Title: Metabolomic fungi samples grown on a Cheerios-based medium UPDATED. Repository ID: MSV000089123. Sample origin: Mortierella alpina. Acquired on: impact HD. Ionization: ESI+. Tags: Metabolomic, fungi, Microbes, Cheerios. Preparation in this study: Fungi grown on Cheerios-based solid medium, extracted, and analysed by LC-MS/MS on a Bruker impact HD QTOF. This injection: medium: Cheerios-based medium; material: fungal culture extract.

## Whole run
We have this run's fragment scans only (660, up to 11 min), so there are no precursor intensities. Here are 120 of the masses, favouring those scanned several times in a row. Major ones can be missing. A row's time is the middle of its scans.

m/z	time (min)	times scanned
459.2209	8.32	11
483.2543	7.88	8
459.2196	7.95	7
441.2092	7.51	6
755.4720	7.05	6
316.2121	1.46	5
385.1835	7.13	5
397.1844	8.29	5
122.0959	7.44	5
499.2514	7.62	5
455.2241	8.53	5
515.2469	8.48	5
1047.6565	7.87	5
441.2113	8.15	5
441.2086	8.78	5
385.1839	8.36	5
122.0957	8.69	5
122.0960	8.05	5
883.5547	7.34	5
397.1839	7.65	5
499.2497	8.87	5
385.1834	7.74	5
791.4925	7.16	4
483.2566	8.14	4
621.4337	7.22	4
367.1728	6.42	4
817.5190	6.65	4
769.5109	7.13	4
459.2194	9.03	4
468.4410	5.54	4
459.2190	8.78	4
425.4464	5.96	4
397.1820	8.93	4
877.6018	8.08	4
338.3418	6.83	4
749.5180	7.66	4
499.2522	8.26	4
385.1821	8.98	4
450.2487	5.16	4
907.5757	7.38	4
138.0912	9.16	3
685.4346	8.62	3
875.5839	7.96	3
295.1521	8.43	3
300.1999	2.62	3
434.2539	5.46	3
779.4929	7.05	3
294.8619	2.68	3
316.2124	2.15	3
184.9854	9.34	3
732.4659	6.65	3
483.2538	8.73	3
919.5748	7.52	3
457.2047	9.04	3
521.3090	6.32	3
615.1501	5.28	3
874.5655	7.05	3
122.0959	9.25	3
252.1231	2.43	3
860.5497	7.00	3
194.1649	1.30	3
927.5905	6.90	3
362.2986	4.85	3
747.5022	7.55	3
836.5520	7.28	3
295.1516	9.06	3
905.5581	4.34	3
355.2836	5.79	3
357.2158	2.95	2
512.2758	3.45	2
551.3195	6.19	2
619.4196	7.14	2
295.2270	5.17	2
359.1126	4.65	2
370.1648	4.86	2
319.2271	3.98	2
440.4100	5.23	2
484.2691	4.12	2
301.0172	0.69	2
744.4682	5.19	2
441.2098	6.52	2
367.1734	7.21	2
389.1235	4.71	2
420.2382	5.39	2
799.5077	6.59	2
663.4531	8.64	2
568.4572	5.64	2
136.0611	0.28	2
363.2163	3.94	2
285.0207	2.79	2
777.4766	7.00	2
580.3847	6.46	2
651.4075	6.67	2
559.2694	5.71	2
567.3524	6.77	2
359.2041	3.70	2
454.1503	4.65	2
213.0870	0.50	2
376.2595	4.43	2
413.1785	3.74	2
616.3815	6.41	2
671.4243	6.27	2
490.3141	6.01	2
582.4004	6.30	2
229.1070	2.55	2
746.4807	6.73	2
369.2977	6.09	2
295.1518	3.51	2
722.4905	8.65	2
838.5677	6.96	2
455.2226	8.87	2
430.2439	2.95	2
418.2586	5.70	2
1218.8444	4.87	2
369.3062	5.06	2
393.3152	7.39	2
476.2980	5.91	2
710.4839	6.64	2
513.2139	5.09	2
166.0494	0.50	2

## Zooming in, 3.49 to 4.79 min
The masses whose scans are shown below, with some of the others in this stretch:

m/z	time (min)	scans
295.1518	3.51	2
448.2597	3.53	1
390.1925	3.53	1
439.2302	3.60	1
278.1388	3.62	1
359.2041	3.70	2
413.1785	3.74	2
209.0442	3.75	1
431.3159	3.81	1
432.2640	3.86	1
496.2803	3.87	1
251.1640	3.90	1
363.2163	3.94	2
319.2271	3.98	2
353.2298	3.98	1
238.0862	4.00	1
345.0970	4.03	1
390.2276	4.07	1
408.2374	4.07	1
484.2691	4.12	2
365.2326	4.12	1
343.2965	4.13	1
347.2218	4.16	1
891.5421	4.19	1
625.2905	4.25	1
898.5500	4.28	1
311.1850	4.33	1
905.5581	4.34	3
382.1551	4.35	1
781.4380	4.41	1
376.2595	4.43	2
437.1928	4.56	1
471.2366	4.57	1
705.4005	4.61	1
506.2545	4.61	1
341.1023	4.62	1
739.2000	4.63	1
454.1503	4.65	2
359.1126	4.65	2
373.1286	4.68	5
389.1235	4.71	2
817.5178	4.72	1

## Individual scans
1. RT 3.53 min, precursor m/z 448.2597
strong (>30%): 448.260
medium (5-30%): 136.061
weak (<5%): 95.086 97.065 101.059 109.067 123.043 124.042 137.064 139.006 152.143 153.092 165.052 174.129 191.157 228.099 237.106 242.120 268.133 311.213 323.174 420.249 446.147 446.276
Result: By mass alone: 152.143 C10H18N+, 95.086 C7H11+. Formula: undetermined. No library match.

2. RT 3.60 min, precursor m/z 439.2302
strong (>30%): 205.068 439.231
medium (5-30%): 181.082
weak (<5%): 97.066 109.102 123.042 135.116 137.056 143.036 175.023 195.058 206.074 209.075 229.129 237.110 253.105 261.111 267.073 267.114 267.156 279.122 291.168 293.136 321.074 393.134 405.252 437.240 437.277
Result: Tentative composition C21H36NaO8+.
Annotated peaks: m/z 439.231 precursor; m/z 293.136 C14H22NaO5+; m/z 267.156 C13H24NaO4+; m/z 253.105 C13H17O5+; m/z 237.110 C11H18NaO4+; m/z 205.068 C6H14NaO6+; m/z 181.082 C8H14NaO3+; m/z 175.023 C6H7O6+; m/z 137.056 C6H10NaO2+; m/z 135.116 C10H15+

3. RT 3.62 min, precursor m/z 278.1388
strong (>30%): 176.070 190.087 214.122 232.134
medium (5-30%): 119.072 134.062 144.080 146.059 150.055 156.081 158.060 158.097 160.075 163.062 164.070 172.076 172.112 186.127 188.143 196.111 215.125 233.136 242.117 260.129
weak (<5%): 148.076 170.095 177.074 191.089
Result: Ion C15H20NO4+, likely [M+H]+ of C15H19NO4; structure open.
Annotated peaks: m/z 242.117 C15H16NO2+ (2 H2O lost); m/z 214.122 C14H16NO+ (CH2O2 + H2O lost); m/z 196.111 C14H14N+; m/z 190.087 C11H12NO2+ (C4H8O2 lost); m/z 188.143 C13H18N+ (C2H2O4 lost); m/z 186.127 C13H16N+ (C2H4O4 lost); m/z 176.070 C10H10NO2+; m/z 172.112 C12H14N+; m/z 164.070 C9H10NO2+; m/z 163.062 C9H9NO2+•; m/z 160.075 C10H10NO+; m/z 158.097 C11H12N+; m/z 158.060 C10H8NO+; m/z 156.081 C11H10N+; m/z 150.055 C8H8NO2+; m/z 148.076 C9H10NO+; m/z 146.059 C9H8NO+; m/z 144.080 C10H10N+

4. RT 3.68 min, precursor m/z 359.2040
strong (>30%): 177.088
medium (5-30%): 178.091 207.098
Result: The ion is C14H27N6O5+. Class: Organonitrogen compounds.
Annotated peaks: m/z 177.088 C7H9N6+

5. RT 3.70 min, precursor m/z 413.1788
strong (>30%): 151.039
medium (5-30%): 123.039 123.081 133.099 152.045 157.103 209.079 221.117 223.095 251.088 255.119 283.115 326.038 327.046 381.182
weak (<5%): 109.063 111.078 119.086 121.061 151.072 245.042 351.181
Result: Tentative composition C20H29O9+. A better scan would help confirm this.
Annotated peaks: m/z 223.095 C12H15O4+; m/z 221.117 C13H17O3+; m/z 151.039 C8H7O3+; m/z 123.081 C8H11O+; m/z 119.086 C9H11+

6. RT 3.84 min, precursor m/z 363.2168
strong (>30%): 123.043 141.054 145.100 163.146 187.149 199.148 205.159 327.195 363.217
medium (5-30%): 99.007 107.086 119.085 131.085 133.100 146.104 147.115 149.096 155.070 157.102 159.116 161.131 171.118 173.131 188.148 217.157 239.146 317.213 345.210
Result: Ion C21H31O5+, likely [M+H]+ of C21H30O5; structure open. Class: Naphthopyrans.
Annotated peaks: m/z 363.217 precursor; m/z 327.195 C21H27O3+ (2 H2O lost); m/z 217.157 C15H21O+; m/z 205.159 C14H21O+; m/z 199.148 C15H19+; m/z 187.149 C14H19+; m/z 173.131 C13H17+; m/z 161.131 C12H17+; m/z 159.116 C12H15+; m/z 155.070 C8H11O3+; m/z 149.096 C10H13O+; m/z 147.115 C11H15+; m/z 141.054 C7H9O3+; m/z 133.100 C10H13+; m/z 131.085 C10H11+; m/z 119.085 C9H11+; m/z 99.007 C4H3O3+
Ranked candidates for C21H30O5 [M+H]+: CC1CC(=O)C2=C(O1)OC1(C)CCC3(O)C(C)(C)CCC(=O)C3(C)C1C2 (0.30); Talarolutin A, CC1CC(=O)C2=C(O1)OC1(C)CCC3C(C)(C)C(O)CC(=O)C3(C)C1C2 (0.17); none of these (0.53)

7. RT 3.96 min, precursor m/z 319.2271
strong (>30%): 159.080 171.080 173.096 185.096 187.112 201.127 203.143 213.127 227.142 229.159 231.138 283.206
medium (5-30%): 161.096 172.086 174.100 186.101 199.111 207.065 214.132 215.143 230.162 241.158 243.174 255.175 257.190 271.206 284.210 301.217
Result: Ion C20H31O3+, likely [M+H]+ of C20H30O3; structure open.
Annotated peaks: m/z 283.206 C20H27O+ (2 H2O lost); m/z 271.206 C19H27O+ (CH4O2 lost); m/z 257.190 C18H25O+ (C2H6O2 lost); m/z 255.175 C18H23O+; m/z 243.174 C17H23O+ (C3H8O2 lost); m/z 241.158 C17H21O+; m/z 231.138 C15H19O2+ (C5H12O lost); m/z 229.159 C16H21O+ (C4H10O2 lost); m/z 215.143 C15H19O+; m/z 203.143 C14H19O+; m/z 201.127 C14H17O+; m/z 187.112 C13H15O+; m/z 173.096 C12H13O+; m/z 171.080 C12H11O+; m/z 161.096 C11H13O+; m/z 159.080 C11H11O+
Ranked candidates for C20H30O3 [M+H]+: CC(C)=CCCC(CO)C1CCC(CO)c2c(O)cc(C)cc21 (0.16); CC(C)=CCCC(C)C1CCC(CO)c2c(O)cc(CO)cc21 (0.06); CC(C)=CCCC(C)C1CC(O)C(CO)c2c(O)cc(C)cc21 (0.05); CC(C)=CCCC(C)C1c2cc(C)cc(O)c2C(CO)CC1O (0.03); none of these (0.70)

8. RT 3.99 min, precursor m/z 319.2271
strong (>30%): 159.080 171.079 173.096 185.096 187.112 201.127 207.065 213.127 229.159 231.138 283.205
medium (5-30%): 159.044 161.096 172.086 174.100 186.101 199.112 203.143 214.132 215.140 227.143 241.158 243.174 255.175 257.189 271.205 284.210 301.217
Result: Ion C20H31O3+, likely [M+H]+ of C20H30O3; structure open.
Annotated peaks: m/z 283.205 C20H27O+ (2 H2O lost); m/z 271.205 C19H27O+ (CH4O2 lost); m/z 257.189 C18H25O+ (C2H6O2 lost); m/z 243.174 C17H23O+ (C3H8O2 lost); m/z 241.158 C17H21O+; m/z 231.138 C15H19O2+ (C5H12O lost); m/z 229.159 C16H21O+ (C4H10O2 lost); m/z 203.143 C14H19O+; m/z 201.127 C14H17O+; m/z 187.112 C13H15O+; m/z 173.096 C12H13O+; m/z 171.079 C12H11O+; m/z 161.096 C11H13O+; m/z 159.080 C11H11O+; m/z 159.044 C10H7O2+
Ranked candidates for C20H30O3 [M+H]+: CC(C)=CCCC(CO)C1CCC(CO)c2c(O)cc(C)cc21 (0.16); CC(C)=CCCC(C)C1CCC(CO)c2c(O)cc(CO)cc21 (0.06); CC(C)=CCCC(C)C1CC(O)C(CO)c2c(O)cc(C)cc21 (0.05); CC(C)=CCCC(C)C1c2cc(C)cc(O)c2C(CO)CC1O (0.03); none of these (0.70)

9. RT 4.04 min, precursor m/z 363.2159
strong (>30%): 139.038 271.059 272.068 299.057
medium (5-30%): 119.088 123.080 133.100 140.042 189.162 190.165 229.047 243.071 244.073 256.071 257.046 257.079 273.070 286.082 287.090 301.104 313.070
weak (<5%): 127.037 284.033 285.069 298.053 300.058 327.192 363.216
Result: Ion C21H31O5+, likely [M+H]+ of C21H30O5; structure open. Some main peaks are unassigned, so the spectrum may be mixed.

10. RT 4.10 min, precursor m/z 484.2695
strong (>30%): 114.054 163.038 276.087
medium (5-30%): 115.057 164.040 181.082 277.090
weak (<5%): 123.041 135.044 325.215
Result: Ion C28H38NO6+, likely [M+H]+ of C28H37NO6; structure open.
Annotated peaks: m/z 325.215 C22H29O2+; m/z 163.038 C9H7O3+; m/z 135.044 C8H7O2+; m/z 114.054 C5H8NO2+

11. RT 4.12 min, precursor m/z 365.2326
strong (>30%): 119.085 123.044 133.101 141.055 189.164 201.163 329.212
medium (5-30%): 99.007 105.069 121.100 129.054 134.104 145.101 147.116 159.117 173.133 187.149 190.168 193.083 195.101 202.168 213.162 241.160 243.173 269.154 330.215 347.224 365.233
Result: Ion C21H33O5+, likely [M+H]+ of C21H32O5; structure open. Class: Naphthopyrans.
Annotated peaks: m/z 365.233 precursor; m/z 269.154 C18H21O2+; m/z 243.173 C17H23O+; m/z 213.162 C16H21+; m/z 201.163 C15H21+; m/z 195.101 C11H15O3+; m/z 189.164 C14H21+; m/z 159.117 C12H15+; m/z 147.116 C11H15+; m/z 145.101 C11H13+; m/z 141.055 C7H9O3+; m/z 133.101 C10H13+; m/z 129.054 C6H9O3+; m/z 121.100 C9H13+; m/z 119.085 C9H11+; m/z 105.069 C8H9+; m/z 99.007 C4H3O3+
Ranked candidates for C21H32O5 [M+H]+: Talarolutin B, CC1CC(=O)C2=C(O1)OC1(C)CCC3C(C)(C)C(O)CC(O)C3(C)C1C2 (0.45); CC1CC(=O)C2=C(O1)OC1(C)C(O)CC3C(C)(C)C(O)CCC3(C)C1C2 (0.20); none of these (0.35)

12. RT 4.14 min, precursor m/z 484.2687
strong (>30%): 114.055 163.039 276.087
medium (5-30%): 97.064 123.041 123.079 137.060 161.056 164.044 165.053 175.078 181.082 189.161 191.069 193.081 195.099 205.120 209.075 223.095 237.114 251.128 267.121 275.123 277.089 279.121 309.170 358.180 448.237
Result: Ion C28H38NO6+, likely [M+H]+ of C28H37NO6; structure open.
Annotated peaks: m/z 267.121 C14H19O5+; m/z 251.128 C14H19O4+; m/z 223.095 C12H15O4+; m/z 191.069 C11H11O3+; m/z 165.053 C9H9O3+; m/z 163.039 C9H7O3+; m/z 123.079 C8H11O+; m/z 114.055 C5H8NO2+; m/z 97.064 C6H9O+

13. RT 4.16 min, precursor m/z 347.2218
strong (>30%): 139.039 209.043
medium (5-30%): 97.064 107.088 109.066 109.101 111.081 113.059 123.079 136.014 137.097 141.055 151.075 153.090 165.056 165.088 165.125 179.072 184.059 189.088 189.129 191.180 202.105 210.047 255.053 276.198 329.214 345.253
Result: Ion C21H31O4+, likely [M+H]+ of C21H30O4; structure open.
Annotated peaks: m/z 153.090 C9H13O2+; m/z 151.075 C9H11O2+; m/z 141.055 C7H9O3+; m/z 139.039 C7H7O3+; m/z 123.079 C8H11O+; m/z 113.059 C6H9O2+; m/z 109.101 C8H13+; m/z 97.064 C6H9O+

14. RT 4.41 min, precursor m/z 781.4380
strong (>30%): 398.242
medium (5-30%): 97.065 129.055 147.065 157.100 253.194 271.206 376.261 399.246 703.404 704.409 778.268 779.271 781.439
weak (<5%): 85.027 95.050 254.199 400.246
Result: Ion C41H65O14+, likely [M+H]+ of C41H64O14; structure open.
Annotated peaks: m/z 781.439 precursor; m/z 703.404 C39H59O11+ (C2H6O3 lost); m/z 398.242 C25H34O4+•; m/z 271.206 C19H27O+; m/z 253.194 C19H25+; m/z 157.100 C12H13+; m/z 147.065 C6H11O4+; m/z 97.065 C6H9O+; m/z 95.050 C6H7O+; m/z 85.027 C4H5O2+

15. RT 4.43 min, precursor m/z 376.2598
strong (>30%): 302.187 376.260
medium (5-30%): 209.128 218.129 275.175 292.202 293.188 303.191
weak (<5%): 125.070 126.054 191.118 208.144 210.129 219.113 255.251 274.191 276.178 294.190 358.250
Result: The ion is C21H34N3O3+. Class: Benzene and substituted derivatives.
Annotated peaks: m/z 376.260 precursor; m/z 302.187 C19H26O3+•; m/z 275.175 C16H23N2O2+; m/z 274.191 C16H24N3O+; m/z 219.113 C12H15N2O2+; m/z 218.129 C14H18O2+•; m/z 209.128 C11H17N2O2+; m/z 208.144 C11H18N3O+; m/z 191.118 C11H15N2O+; m/z 126.054 C6H8NO2+; m/z 125.070 C6H9N2O+

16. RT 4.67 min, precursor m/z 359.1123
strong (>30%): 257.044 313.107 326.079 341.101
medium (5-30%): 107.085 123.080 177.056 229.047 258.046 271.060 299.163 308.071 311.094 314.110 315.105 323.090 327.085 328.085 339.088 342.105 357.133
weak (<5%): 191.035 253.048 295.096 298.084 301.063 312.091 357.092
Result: Ion C19H19O7+, likely [M+H]+ of C19H18O7; structure open.
Annotated peaks: m/z 341.101 C19H17O6+ (H2O lost); m/z 323.090 C19H15O5+ (2 H2O lost); m/z 313.107 C18H17O5+ (CH2O2 lost); m/z 295.096 C18H15O4+ (CH2O2 + H2O lost); m/z 271.060 C15H11O5+ (C4H8O2 lost); m/z 257.044 C14H9O5+; m/z 253.048 C15H9O4+; m/z 123.080 C8H11O+; m/z 107.085 C8H11+

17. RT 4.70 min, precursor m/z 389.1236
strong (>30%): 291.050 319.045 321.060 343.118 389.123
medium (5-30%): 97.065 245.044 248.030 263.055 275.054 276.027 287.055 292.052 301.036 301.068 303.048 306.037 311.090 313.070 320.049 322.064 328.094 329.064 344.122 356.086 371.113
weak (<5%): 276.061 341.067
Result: Ion C20H21O8+, likely [M+H]+ of C20H20O8; structure open.
Annotated peaks: m/z 389.123 precursor; m/z 371.113 C20H19O7+ (H2O lost); m/z 343.118 C19H19O6+ (CH2O2 lost); m/z 329.064 C17H13O7+ (C3H8O lost); m/z 321.060 C15H13O8+ (C5H8 lost); m/z 319.045 C15H11O8+ (C5H10 lost); m/z 313.070 C17H13O6+ (C3H8O2 lost); m/z 311.090 C18H15O5+ (C2H6O3 lost); m/z 306.037 C14H10O8+•; m/z 291.050 C14H11O7+ (C6H10O lost); m/z 287.055 C15H11O6+; m/z 275.054 C14H11O6+; m/z 263.055 C13H11O6+; m/z 248.030 C12H8O6+•; m/z 245.044 C13H9O5+; m/z 97.065 C6H9O+

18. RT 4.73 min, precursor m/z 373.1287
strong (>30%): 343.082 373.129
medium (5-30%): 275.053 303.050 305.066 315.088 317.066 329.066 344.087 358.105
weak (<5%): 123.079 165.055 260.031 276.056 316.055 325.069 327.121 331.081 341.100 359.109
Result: Ion C20H21O7+, likely [M+H]+ of C20H20O7; structure open.

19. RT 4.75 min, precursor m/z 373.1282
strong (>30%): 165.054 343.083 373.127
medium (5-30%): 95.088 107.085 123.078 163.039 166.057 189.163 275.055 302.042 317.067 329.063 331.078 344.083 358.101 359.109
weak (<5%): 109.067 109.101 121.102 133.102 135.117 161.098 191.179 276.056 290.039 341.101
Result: Ion C20H21O7+, likely [M+H]+ of C20H20O7; structure open.
Annotated peaks: m/z 373.127 precursor; m/z 341.101 C19H17O6+ (CH4O lost); m/z 275.055 C14H11O6+ (C6H10O lost); m/z 165.054 C9H9O3+; m/z 163.039 C9H7O3+; m/z 135.117 C10H15+; m/z 121.102 C9H13+; m/z 109.101 C8H13+; m/z 107.085 C8H11+

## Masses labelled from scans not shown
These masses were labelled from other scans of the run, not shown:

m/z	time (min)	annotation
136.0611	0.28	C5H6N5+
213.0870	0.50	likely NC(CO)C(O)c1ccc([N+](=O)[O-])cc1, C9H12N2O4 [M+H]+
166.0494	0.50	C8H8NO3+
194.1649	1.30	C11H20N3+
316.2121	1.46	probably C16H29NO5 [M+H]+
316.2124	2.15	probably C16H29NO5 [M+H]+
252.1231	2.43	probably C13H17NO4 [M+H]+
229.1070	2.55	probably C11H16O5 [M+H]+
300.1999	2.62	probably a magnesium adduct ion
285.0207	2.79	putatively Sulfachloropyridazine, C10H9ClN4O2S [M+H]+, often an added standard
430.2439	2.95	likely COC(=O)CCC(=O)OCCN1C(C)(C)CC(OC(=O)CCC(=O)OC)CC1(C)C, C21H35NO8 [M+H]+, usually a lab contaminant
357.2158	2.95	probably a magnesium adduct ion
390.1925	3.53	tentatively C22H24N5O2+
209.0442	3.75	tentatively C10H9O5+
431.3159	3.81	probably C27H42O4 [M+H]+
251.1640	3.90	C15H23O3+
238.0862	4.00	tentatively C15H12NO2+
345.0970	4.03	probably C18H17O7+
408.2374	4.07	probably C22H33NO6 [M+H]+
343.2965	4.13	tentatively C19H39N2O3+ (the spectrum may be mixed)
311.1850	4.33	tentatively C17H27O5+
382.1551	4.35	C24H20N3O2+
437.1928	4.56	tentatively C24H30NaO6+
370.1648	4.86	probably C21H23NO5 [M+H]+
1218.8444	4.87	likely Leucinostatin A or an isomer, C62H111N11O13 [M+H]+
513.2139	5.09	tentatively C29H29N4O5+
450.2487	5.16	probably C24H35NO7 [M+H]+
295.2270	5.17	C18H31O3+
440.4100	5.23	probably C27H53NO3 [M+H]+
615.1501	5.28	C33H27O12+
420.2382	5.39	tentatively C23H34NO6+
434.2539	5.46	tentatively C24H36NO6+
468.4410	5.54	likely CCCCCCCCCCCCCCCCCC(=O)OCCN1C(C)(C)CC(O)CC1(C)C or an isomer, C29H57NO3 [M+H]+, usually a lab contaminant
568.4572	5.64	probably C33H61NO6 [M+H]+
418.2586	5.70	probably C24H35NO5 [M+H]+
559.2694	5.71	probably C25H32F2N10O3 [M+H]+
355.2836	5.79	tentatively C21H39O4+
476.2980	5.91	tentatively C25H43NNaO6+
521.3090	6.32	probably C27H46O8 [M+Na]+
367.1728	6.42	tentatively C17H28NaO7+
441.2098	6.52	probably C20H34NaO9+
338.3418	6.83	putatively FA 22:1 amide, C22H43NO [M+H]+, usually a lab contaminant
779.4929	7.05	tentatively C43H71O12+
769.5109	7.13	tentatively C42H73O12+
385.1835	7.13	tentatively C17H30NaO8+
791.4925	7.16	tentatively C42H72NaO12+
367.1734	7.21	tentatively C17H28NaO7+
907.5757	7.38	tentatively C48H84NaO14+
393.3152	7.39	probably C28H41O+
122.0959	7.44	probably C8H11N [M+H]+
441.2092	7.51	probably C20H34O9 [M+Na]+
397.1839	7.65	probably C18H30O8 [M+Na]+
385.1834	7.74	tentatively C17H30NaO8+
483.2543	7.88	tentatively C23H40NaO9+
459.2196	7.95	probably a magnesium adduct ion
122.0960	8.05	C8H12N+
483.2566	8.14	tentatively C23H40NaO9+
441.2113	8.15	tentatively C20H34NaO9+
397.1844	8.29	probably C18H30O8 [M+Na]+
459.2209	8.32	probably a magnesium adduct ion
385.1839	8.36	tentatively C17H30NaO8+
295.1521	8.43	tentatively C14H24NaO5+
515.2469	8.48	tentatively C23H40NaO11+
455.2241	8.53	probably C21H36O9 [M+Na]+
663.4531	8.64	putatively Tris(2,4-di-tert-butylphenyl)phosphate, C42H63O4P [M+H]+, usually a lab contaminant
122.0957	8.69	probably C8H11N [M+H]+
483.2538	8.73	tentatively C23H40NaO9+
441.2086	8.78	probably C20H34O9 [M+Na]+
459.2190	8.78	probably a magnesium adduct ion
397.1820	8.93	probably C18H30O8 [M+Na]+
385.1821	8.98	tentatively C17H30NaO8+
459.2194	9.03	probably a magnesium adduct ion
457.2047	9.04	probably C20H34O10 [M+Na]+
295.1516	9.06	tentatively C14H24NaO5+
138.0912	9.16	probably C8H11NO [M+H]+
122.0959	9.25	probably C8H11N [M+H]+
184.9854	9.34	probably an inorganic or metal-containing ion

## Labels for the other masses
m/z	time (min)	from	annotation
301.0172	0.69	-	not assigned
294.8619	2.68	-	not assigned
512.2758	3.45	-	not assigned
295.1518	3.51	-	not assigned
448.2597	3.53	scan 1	not assigned
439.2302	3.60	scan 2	tentatively C21H36NaO8+
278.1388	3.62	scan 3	probably C15H19NO4 [M+H]+
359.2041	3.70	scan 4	C14H27N6O5+
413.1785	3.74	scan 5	tentatively C20H29O9+
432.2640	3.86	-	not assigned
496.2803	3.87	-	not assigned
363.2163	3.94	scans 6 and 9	probably C21H30O5 [M+H]+
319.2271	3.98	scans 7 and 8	probably C20H30O3 [M+H]+
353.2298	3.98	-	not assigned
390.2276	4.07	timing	probably [M+H-H2O]+ of the molecule that gives 408.2374 (C22H33NO6)
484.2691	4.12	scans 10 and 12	probably C28H37NO6 [M+H]+
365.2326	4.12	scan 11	probably C21H32O5 [M+H]+
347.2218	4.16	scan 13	probably C21H30O4 [M+H]+
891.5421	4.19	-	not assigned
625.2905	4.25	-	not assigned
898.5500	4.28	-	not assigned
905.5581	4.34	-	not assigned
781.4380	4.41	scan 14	probably C41H64O14 [M+H]+
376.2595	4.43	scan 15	C21H34N3O3+
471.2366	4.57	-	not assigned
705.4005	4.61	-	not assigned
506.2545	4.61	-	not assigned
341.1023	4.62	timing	probably [M+H-H2O]+ of the molecule that gives 359.1126 (C19H18O7)
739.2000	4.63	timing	probably [2M+Na]+ of the molecule that gives 359.1126 (C19H18O7)
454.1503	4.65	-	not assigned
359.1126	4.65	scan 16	probably C19H18O7 [M+H]+
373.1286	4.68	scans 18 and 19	probably C20H20O7 [M+H]+
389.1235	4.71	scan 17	probably C20H20O8 [M+H]+
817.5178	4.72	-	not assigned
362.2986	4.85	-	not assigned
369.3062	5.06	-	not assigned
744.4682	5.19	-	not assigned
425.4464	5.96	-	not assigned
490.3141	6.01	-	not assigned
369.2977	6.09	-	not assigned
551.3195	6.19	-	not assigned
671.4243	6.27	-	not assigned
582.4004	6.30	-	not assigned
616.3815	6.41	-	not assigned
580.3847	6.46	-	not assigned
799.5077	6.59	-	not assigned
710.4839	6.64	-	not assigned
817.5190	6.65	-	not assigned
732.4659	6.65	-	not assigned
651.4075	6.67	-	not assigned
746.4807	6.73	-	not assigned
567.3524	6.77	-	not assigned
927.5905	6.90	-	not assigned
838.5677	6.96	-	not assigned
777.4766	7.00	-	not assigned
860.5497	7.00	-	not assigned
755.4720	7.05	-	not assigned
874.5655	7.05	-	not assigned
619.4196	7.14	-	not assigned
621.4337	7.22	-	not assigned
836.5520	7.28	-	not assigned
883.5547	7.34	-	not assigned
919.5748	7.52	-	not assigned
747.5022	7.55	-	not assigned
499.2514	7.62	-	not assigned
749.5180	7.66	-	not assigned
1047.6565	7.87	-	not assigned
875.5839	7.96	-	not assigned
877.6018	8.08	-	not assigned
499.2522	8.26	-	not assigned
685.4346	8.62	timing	probably [M+Na]+ of the molecule that gives 663.4531 (putatively Tris(2,4-di-tert-butylphenyl)phosphate), usually a lab contaminant
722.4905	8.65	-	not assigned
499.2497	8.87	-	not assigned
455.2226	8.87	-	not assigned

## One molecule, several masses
- At 4.07 min, 2 masses probably come from one molecule, C22H33NO6: 408.2374 [M+H]+ and 390.2276 [M+H-H2O]+.
- At 4.65 min, 3 masses probably come from one molecule, C19H18O7: 359.1126 [M+H]+, 341.1023 [M+H-H2O]+ and 739.2000 [2M+Na]+.
- At 8.64 min, 2 masses probably come from one molecule, putatively Tris(2,4-di-tert-butylphenyl)phosphate (C42H63O4P), usually a lab contaminant: 663.4531 [M+H]+ and 685.4346 [M+Na]+.